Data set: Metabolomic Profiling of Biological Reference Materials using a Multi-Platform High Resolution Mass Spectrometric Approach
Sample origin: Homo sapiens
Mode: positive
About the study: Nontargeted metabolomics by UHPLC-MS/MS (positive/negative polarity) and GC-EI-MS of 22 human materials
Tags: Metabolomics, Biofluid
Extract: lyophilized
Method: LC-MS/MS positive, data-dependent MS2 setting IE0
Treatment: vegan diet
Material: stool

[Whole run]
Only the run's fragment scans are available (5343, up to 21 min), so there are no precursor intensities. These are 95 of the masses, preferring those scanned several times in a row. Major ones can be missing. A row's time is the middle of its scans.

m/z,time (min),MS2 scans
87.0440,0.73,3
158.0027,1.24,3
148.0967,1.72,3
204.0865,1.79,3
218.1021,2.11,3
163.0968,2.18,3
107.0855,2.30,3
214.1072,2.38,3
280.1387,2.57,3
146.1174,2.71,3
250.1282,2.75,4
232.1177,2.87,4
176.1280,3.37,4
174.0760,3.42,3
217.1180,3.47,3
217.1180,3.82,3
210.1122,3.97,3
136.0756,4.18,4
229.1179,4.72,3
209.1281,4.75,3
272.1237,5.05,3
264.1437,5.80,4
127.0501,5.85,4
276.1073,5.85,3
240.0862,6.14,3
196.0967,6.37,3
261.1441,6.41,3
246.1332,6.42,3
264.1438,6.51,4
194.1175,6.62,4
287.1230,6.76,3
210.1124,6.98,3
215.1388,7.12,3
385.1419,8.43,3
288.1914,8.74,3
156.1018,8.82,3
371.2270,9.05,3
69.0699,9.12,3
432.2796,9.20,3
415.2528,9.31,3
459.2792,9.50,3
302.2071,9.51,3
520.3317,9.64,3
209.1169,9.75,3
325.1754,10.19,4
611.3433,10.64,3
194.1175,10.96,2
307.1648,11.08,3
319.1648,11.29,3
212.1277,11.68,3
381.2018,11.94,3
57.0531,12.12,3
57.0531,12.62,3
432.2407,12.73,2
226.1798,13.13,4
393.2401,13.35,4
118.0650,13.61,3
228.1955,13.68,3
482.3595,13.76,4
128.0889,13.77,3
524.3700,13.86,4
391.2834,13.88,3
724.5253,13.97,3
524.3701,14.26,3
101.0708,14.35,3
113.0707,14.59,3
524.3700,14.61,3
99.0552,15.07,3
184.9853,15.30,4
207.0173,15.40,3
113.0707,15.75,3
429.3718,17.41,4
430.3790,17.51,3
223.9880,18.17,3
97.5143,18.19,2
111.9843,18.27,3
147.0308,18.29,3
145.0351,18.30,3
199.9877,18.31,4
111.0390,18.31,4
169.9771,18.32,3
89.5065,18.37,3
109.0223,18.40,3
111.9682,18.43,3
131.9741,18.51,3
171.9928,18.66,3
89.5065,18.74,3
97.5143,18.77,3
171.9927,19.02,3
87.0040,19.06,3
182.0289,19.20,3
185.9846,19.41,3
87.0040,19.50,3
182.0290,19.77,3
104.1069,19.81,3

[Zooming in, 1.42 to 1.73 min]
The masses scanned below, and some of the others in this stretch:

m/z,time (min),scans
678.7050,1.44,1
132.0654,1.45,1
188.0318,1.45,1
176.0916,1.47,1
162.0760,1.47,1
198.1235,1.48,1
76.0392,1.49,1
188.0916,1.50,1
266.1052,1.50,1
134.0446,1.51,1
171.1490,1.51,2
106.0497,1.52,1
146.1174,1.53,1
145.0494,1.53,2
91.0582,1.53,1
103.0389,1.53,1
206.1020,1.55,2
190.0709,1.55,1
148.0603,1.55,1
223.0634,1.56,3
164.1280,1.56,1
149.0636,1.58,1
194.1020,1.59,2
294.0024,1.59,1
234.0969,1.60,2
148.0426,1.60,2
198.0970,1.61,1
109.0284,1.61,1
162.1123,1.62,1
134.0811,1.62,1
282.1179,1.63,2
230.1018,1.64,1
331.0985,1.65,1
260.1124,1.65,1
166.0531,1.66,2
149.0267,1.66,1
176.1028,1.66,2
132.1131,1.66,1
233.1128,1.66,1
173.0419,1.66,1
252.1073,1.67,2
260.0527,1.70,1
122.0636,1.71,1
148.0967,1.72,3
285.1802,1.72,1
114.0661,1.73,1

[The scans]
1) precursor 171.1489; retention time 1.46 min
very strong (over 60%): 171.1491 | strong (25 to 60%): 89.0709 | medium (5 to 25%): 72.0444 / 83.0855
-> Ion C9H19N2O+, likely [M+H]+ of C9H18N2O; structure open.
Peaks:
- 72.0444: C3H6NO+ (C6H13N lost)
- 83.0855: C6H11+ (C3H8N2O lost)
- 89.0709: C3H9N2O+ (C6H10 lost)
- 171.1491: precursor
Candidates for C9H18N2O [M+H]+, with the chance of each:
- 3-Cyclohexyl-1,1-dimethylurea, CN(C)C(=O)NC1CCCCC1: 28%
- something else: 72%

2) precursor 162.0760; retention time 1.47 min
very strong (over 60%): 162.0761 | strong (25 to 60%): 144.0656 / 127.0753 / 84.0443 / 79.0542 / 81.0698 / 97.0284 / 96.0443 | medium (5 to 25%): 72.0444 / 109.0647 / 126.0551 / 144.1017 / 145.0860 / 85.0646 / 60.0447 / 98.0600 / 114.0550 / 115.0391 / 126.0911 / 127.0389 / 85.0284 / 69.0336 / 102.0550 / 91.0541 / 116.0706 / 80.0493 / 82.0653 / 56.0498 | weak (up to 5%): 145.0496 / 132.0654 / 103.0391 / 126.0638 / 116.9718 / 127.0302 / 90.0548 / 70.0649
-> [M+H-H2O]+ of C6H13NO5; probably Glucosamine, NC1C(O)OC(CO)C(O)C1O or a near isomer.
Peaks:
- 56.0498: C3H6N+ (C3H6O4 lost)
- 60.0447: C2H6NO+ (C4H6O3 lost)
- 69.0336: C4H5O+ (C2H7NO3 lost)
- 70.0649: C4H8N+ (C2H4O4 lost)
- 72.0444: C3H6NO+ (C3H6O3 lost)
- 80.0493: C5H6N+
- 82.0653: C5H8N+ (CH4O4 lost)
- 84.0443: C4H6NO+ (C2H6O3 lost)
- 85.0284: C4H5O2+ (C2H7NO2 lost)
- 85.0646: C5H9O+ (CH3NO3 lost)
- 90.0548: C3H8NO2+ (C3H4O2 lost)
- 96.0443: C5H6NO+
- 97.0284: C5H5O2+
- 98.0600: C5H8NO+ (CH2O2 + H2O lost)
- 102.0550: C4H8NO2+ (C2H4O2 lost)
- 103.0391: C4H7O3+ (C2H5NO lost)
- 114.0550: C5H8NO2+ (CH4O2 lost)
- 115.0391: C5H7O3+ (CH5NO lost)
- 116.0706: C5H10NO2+ (CH2O2 lost)
- 126.0551: C6H8NO2+ (2 H2O lost)
- 127.0389: C6H7O3+ (H2O + NH3 lost)
- 132.0654: C5H10NO3+ (CH2O lost)
- 144.0656: C6H10NO3+ (H2O lost)
- 145.0496: C6H9O4+ (NH3 lost)
- 162.0761: precursor
Candidates, with the chance of each:
- Glucosamine, NC1C(O)OC(CO)C(O)C1O as [M+H-H2O]+: 46%
- 3-amino-3-deoxy-glucopyranose, NC1C(O)C(O)OC(CO)C1O as [M+H-H2O]+: 11%
- 2-amino-3,4,5,6-tetrahydroxyhexanal, NC(C=O)C(O)C(O)C(O)CO as [M+H-H2O]+: 6%
- 4-deoxy-4-amino-beta-glucose, NC1C(CO)OC(O)C(O)C1O as [M+H-H2O]+: 5%
- 4-amino-6,8-dioxabicyclo[3.2.1]octane-2,3-diol, NC1C2OCC(O2)C(O)C1O as [M+H]+: 5%
- something else: 27%

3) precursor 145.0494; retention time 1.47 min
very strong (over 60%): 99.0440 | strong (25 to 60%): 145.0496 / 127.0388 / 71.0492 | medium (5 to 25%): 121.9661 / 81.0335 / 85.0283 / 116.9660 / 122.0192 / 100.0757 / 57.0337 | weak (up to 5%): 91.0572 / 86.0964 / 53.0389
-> Ion formula C6H9O4+; adduct and structure open.
Peaks:
- 53.0389: C4H5+ (C2H4O4 lost)
- 57.0337: C3H5O+ (C3H4O3 lost)
- 71.0492: C4H7O+ (C2H2O3 lost)
- 81.0335: C5H5O+ (CH2O2 + H2O lost)
- 85.0283: C4H5O2+ (C2H4O2 lost)
- 99.0440: C5H7O2+ (CH2O2 lost)
- 127.0388: C6H7O3+ (H2O lost)
- 145.0496: precursor

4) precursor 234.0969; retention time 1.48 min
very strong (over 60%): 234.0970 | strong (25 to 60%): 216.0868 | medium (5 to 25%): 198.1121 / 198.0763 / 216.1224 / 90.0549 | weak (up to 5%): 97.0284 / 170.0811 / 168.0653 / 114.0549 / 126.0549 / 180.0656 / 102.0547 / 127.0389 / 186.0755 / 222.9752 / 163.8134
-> Ion formula C9H16NO6+; adduct and structure open.
Peaks:
- 90.0549: C3H8NO2+ (C6H8O4 lost)
- 97.0284: C5H5O2+ (C4H11NO4 lost)
- 102.0547: C4H8NO2+ (C5H8O4 lost)
- 114.0549: C5H8NO2+ (C4H8O4 lost)
- 126.0549: C6H8NO2+ (C3H8O4 lost)
- 127.0389: C6H7O3+ (C3H9NO3 lost)
- 168.0653: C8H10NO3+
- 170.0811: C8H12NO3+ (CH2O2 + H2O lost)
- 180.0656: C9H10NO3+ (3 H2O lost)
- 186.0755: C8H12NO4+ (CH4O2 lost)
- 198.0763: C9H12NO4+ (2 H2O lost)
- 216.0868: C9H14NO5+ (H2O lost)
- 234.0970: precursor

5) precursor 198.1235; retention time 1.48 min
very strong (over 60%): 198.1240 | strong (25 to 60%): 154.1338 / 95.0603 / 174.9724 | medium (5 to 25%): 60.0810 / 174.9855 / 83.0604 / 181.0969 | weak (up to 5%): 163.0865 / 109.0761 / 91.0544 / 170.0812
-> Likely Hercynine, C[N+](C)(C)C(Cc1cnc[nH]1)C(=O)[O-] (C9H15N3O2, [M+H]+).
Peaks:
- 60.0810: C3H10N+ protonated trimethylamine
- 83.0604: C4H7N2+ (C5H9NO2 lost)
- 91.0544: C7H7+ (C2H9N3O2 lost)
- 95.0603: C5H7N2+ (C4H9NO2 lost)
- 109.0761: C6H9N2+ (C3H7NO2 lost)
- 154.1338: C8H16N3+ (CO2 lost)
- 163.0865: C9H11N2O+ (H2O + NH3 lost)
- 181.0969: C9H13N2O2+ (NH3 lost)
- 198.1240: precursor
Candidates for C9H15N3O2 [M+H]+, with the chance of each:
- Hercynine, C[N+](C)(C)C(Cc1cnc[nH]1)C(=O)[O-]: 70%
- something else: 30%

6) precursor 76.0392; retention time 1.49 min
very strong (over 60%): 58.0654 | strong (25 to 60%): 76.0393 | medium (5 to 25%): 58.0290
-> Ion formula C2H6NO2+; adduct and structure open. Some main peaks are unassigned, so the spectrum may be mixed.

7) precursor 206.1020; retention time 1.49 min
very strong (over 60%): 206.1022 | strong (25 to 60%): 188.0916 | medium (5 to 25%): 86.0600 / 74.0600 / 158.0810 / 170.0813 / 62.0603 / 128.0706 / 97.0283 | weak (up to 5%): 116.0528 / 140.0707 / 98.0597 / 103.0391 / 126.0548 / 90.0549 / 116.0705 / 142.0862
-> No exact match. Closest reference: meglumine, CNCC(O)C(O)C(O)C(O)CO ([M+H-H2O]+ 178.1074), shifted by +27.9949 (+CO). That gives C8H16NO5+. The formula is firmer than the structure.
Peaks:
- 74.0600: C3H8NO+ (C5H8O4 lost)
- 86.0600: C4H8NO+ (C4H8O4 lost)
- 97.0283: C5H5O2+
- 116.0705: C5H10NO2+ (C3H6O3 lost)
- 142.0862: C7H12NO2+ (CH2O2 + H2O lost)
- 170.0813: C8H12NO3+ (2 H2O lost)
- 188.0916: C8H14NO4+ (H2O lost)
- 206.1022: precursor

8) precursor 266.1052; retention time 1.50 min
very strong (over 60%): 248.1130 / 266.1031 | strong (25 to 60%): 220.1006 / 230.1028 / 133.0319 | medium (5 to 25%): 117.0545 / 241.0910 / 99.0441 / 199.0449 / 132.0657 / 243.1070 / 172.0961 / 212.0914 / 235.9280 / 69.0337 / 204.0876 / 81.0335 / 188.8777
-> Neutral losses: CH2O2 to 220.1006. By mass alone: 132.0657 C5H10NO3+, 117.0545 C5H9O3+, 99.0441 C5H7O2+, 81.0335 C5H5O+, 69.0337 C4H5O+. Formula: undetermined. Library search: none.

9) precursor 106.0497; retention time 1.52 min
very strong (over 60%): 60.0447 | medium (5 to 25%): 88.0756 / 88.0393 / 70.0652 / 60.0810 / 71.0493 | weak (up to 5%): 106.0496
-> Tentatively SERINE, NC(CO)C(=O)O (C3H7NO3, [M+H]+).
Peaks:
- 60.0447: C2H6NO+ (CH2O2 lost)
- 88.0393: C3H6NO2+ (H2O lost)
- 106.0496: precursor
Candidates for C3H7NO3 [M+H]+, with the chance of each:
- SERINE, NC(CO)C(=O)O: 68%
- something else: 32%

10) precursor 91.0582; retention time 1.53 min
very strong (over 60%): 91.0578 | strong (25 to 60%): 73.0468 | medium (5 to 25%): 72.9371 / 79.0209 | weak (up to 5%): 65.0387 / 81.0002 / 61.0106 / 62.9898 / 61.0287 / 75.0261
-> Neutral losses: H2O to 73.0468. Formula: undetermined. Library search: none.

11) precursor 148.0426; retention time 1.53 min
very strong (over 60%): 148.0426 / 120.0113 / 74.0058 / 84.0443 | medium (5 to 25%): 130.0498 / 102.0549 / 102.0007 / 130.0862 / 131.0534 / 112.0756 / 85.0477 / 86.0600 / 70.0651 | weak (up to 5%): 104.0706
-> Tentative composition C5H10NO2S+.
Peaks:
- 70.0651: C4H8N+ (CH2O2S lost)
- 74.0058: C2H4NS+ (C3H6O2 lost)
- 84.0443: C4H6NO+ (CH4OS lost)
- 86.0600: C4H8NO+ (CH2OS lost)
- 102.0007: C3H4NOS+ (C2H6O lost)
- 102.0549: C4H8NO2+ (CH2S lost)
- 104.0706: C4H10NO2+ (CS lost)
- 120.0113: C3H6NO2S+ (C2H4 lost)
- 148.0426: precursor

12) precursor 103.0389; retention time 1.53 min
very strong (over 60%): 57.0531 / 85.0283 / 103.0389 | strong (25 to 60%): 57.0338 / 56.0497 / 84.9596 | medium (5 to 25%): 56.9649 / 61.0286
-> Ion C4H7O3+, likely [M+H]+ of C4H6O3; structure open.

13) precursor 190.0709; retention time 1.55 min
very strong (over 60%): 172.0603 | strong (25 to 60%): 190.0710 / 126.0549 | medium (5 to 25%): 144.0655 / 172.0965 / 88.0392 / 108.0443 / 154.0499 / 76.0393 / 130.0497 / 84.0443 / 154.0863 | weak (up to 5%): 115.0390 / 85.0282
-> Ion C7H12NO5+, likely [M+H]+ of C7H11NO5; structure open.
Peaks:
- 76.0393: C2H6NO2+ (C5H6O3 lost)
- 84.0443: C4H6NO+ (C3H6O4 lost)
- 85.0282: C4H5O2+ (C3H7NO3 lost)
- 88.0392: C3H6NO2+ (C4H6O3 lost)
- 108.0443: C6H6NO+
- 115.0390: C5H7O3+ (C2H5NO2 lost)
- 126.0549: C6H8NO2+ (CH2O2 + H2O lost)
- 130.0497: C5H8NO3+ (C2H4O2 lost)
- 144.0655: C6H10NO3+ (CH2O2 lost)
- 154.0499: C7H8NO3+ (2 H2O lost)
- 172.0603: C7H10NO4+ (H2O lost)
- 190.0710: precursor

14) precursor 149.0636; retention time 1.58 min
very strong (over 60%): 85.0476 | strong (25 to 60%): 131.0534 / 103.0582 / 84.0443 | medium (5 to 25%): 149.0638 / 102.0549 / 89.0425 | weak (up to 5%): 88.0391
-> Ion formula C5H10NO4+; adduct and structure open. What was isolated is the M+1 isotope of that ion.

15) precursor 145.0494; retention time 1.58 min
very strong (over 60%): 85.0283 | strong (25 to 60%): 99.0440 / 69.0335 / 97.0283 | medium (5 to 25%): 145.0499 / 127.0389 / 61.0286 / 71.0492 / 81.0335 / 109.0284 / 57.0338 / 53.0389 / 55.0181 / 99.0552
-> Ion formula C6H9O4+; adduct and structure open.
Peaks:
- 53.0389: C4H5+ (C2H4O4 lost)
- 55.0181: C3H3O+ (C3H6O3 lost)
- 57.0338: C3H5O+ (C3H4O3 lost)
- 61.0286: C2H5O2+ (C4H4O2 lost)
- 69.0335: C4H5O+ (C2H4O3 lost)
- 71.0492: C4H7O+ (C2H2O3 lost)
- 81.0335: C5H5O+ (CH2O2 + H2O lost)
- 85.0283: C4H5O2+ (C2H4O2 lost)
- 97.0283: C5H5O2+ (CH4O2 lost)
- 99.0440: C5H7O2+ (CH2O2 lost)
- 109.0284: C6H5O2+ (2 H2O lost)
- 127.0389: C6H7O3+ (H2O lost)
- 145.0499: precursor

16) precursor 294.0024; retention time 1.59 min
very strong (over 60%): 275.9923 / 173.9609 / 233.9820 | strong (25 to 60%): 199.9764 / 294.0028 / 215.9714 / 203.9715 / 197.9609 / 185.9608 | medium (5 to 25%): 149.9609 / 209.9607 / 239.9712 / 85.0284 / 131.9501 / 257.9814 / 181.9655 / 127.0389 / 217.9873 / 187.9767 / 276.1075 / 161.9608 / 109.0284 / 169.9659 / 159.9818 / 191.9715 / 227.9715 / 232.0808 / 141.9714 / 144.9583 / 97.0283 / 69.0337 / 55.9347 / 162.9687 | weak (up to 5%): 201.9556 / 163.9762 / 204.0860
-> Likely inorganic or metal-containing ion.

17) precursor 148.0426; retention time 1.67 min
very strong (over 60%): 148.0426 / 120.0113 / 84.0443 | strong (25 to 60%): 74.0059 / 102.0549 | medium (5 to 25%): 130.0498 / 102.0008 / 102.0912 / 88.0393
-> Ion formula C5H10NO2S+; adduct and structure open. Likely class: Carboxylic acids and derivatives.
Peaks:
- 74.0059: C2H4NS+ (C3H6O2 lost)
- 84.0443: C4H6NO+ (CH4OS lost)
- 88.0393: C3H6NO2+ (C2H4S lost)
- 102.0008: C3H4NOS+ (C2H6O lost)
- 102.0549: C4H8NO2+ (CH2S lost)
- 120.0113: C3H6NO2S+ (C2H4 lost)
- 148.0426: precursor

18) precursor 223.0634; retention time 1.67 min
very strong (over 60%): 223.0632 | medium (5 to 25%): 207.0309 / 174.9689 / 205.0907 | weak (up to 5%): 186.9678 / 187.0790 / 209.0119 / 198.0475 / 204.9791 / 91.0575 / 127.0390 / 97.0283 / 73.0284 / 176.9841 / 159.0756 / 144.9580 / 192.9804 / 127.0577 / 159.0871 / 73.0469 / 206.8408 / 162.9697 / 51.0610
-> Likely siloxane background ion. This scan alone may not settle the call.

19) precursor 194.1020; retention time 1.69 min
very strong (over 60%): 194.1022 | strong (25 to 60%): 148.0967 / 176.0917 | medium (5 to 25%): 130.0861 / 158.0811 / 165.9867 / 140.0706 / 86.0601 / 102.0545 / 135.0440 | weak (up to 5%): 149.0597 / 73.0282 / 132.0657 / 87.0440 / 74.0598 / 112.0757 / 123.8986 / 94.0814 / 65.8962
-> Ion C7H16NO5+, likely [M+H]+ of C7H15NO5; structure open.
Peaks:
- 73.0282: C3H5O2+ (C4H11NO3 lost)
- 74.0598: C3H8NO+ (C4H8O4 lost)
- 86.0601: C4H8NO+ (C3H8O4 lost)
- 87.0440: C4H7O2+ (C3H9NO3 lost)
- 102.0545: C4H8NO2+ (C3H8O3 lost)
- 112.0757: C6H10NO+
- 130.0861: C6H12NO2+ (CH2O2 + H2O lost)
- 132.0657: C5H10NO3+ (C2H6O2 lost)
- 140.0706: C7H10NO2+ (3 H2O lost)
- 148.0967: C6H14NO3+ (CH2O2 lost)
- 158.0811: C7H12NO3+ (2 H2O lost)
- 176.0917: C7H14NO4+ (H2O lost)
- 194.1022: precursor

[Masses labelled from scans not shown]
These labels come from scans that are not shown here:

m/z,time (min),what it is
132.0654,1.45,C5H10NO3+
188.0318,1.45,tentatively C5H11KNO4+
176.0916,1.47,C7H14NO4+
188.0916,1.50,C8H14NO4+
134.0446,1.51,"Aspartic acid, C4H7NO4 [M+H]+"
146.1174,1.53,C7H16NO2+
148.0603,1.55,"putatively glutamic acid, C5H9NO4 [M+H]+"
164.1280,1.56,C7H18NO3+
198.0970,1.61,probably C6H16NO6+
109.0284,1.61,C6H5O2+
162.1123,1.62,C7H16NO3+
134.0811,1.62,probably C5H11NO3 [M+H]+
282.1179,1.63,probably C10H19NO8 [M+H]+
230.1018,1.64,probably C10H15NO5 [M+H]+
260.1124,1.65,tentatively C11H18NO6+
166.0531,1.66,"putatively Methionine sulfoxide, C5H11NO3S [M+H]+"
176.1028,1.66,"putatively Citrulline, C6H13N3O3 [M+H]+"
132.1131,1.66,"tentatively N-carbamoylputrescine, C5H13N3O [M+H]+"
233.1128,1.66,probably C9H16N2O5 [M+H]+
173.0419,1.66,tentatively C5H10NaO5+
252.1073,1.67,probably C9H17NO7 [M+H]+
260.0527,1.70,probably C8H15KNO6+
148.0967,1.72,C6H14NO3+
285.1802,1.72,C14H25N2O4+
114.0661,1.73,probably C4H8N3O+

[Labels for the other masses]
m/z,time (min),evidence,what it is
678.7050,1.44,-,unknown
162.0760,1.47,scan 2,"likely Glucosamine or an isomer, C6H13NO5 [M+H-H2O]+"
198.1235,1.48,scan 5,"likely Hercynine, C9H15N3O2 [M+H]+"
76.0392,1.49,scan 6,probably C2H6NO2+ (the spectrum may be mixed)
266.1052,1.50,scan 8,unknown
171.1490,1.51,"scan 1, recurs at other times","probably C9H18N2O [M+H]+ (perhaps background, or a peak's tail)"
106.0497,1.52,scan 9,"tentatively SERINE, C3H7NO3 [M+H]+"
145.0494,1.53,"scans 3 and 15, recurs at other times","C6H9O4+ (perhaps background, or a peak's tail)"
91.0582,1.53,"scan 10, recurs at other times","unknown (perhaps background, or a peak's tail)"
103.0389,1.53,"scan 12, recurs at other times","probably C4H6O3 [M+H]+ (perhaps background, or a peak's tail)"
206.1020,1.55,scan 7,C8H16NO5+
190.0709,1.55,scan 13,probably C7H11NO5 [M+H]+
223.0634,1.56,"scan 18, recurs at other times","probably a siloxane background ion (perhaps background, or a peak's tail)"
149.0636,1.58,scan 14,perhaps an isotope peak of C5H10NO4+
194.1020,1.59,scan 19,probably C7H15NO5 [M+H]+
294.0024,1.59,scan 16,probably an inorganic or metal-containing ion
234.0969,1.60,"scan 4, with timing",probably [M+H-H2O]+ of the molecule that gives 252.1073 (C9H17NO7)
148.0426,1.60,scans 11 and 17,tentatively C5H10NO2S+
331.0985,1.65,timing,probably [2M+H]+ of the molecule that gives 166.0531 (putatively Methionine sulfoxide)
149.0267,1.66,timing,probably [M+H-NH3]+ of the molecule that gives 166.0531 (putatively Methionine sulfoxide)
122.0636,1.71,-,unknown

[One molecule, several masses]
- At 1.66 min, 3 masses probably come from one molecule, putatively Methionine sulfoxide (C5H11NO3S): 166.0531 [M+H]+, 331.0985 [2M+H]+ and 149.0267 [M+H-NH3]+.
- At 1.67 min, 2 masses probably come from one molecule, C9H17NO7: 252.1073 [M+H]+ and 234.0969 [M+H-H2O]+.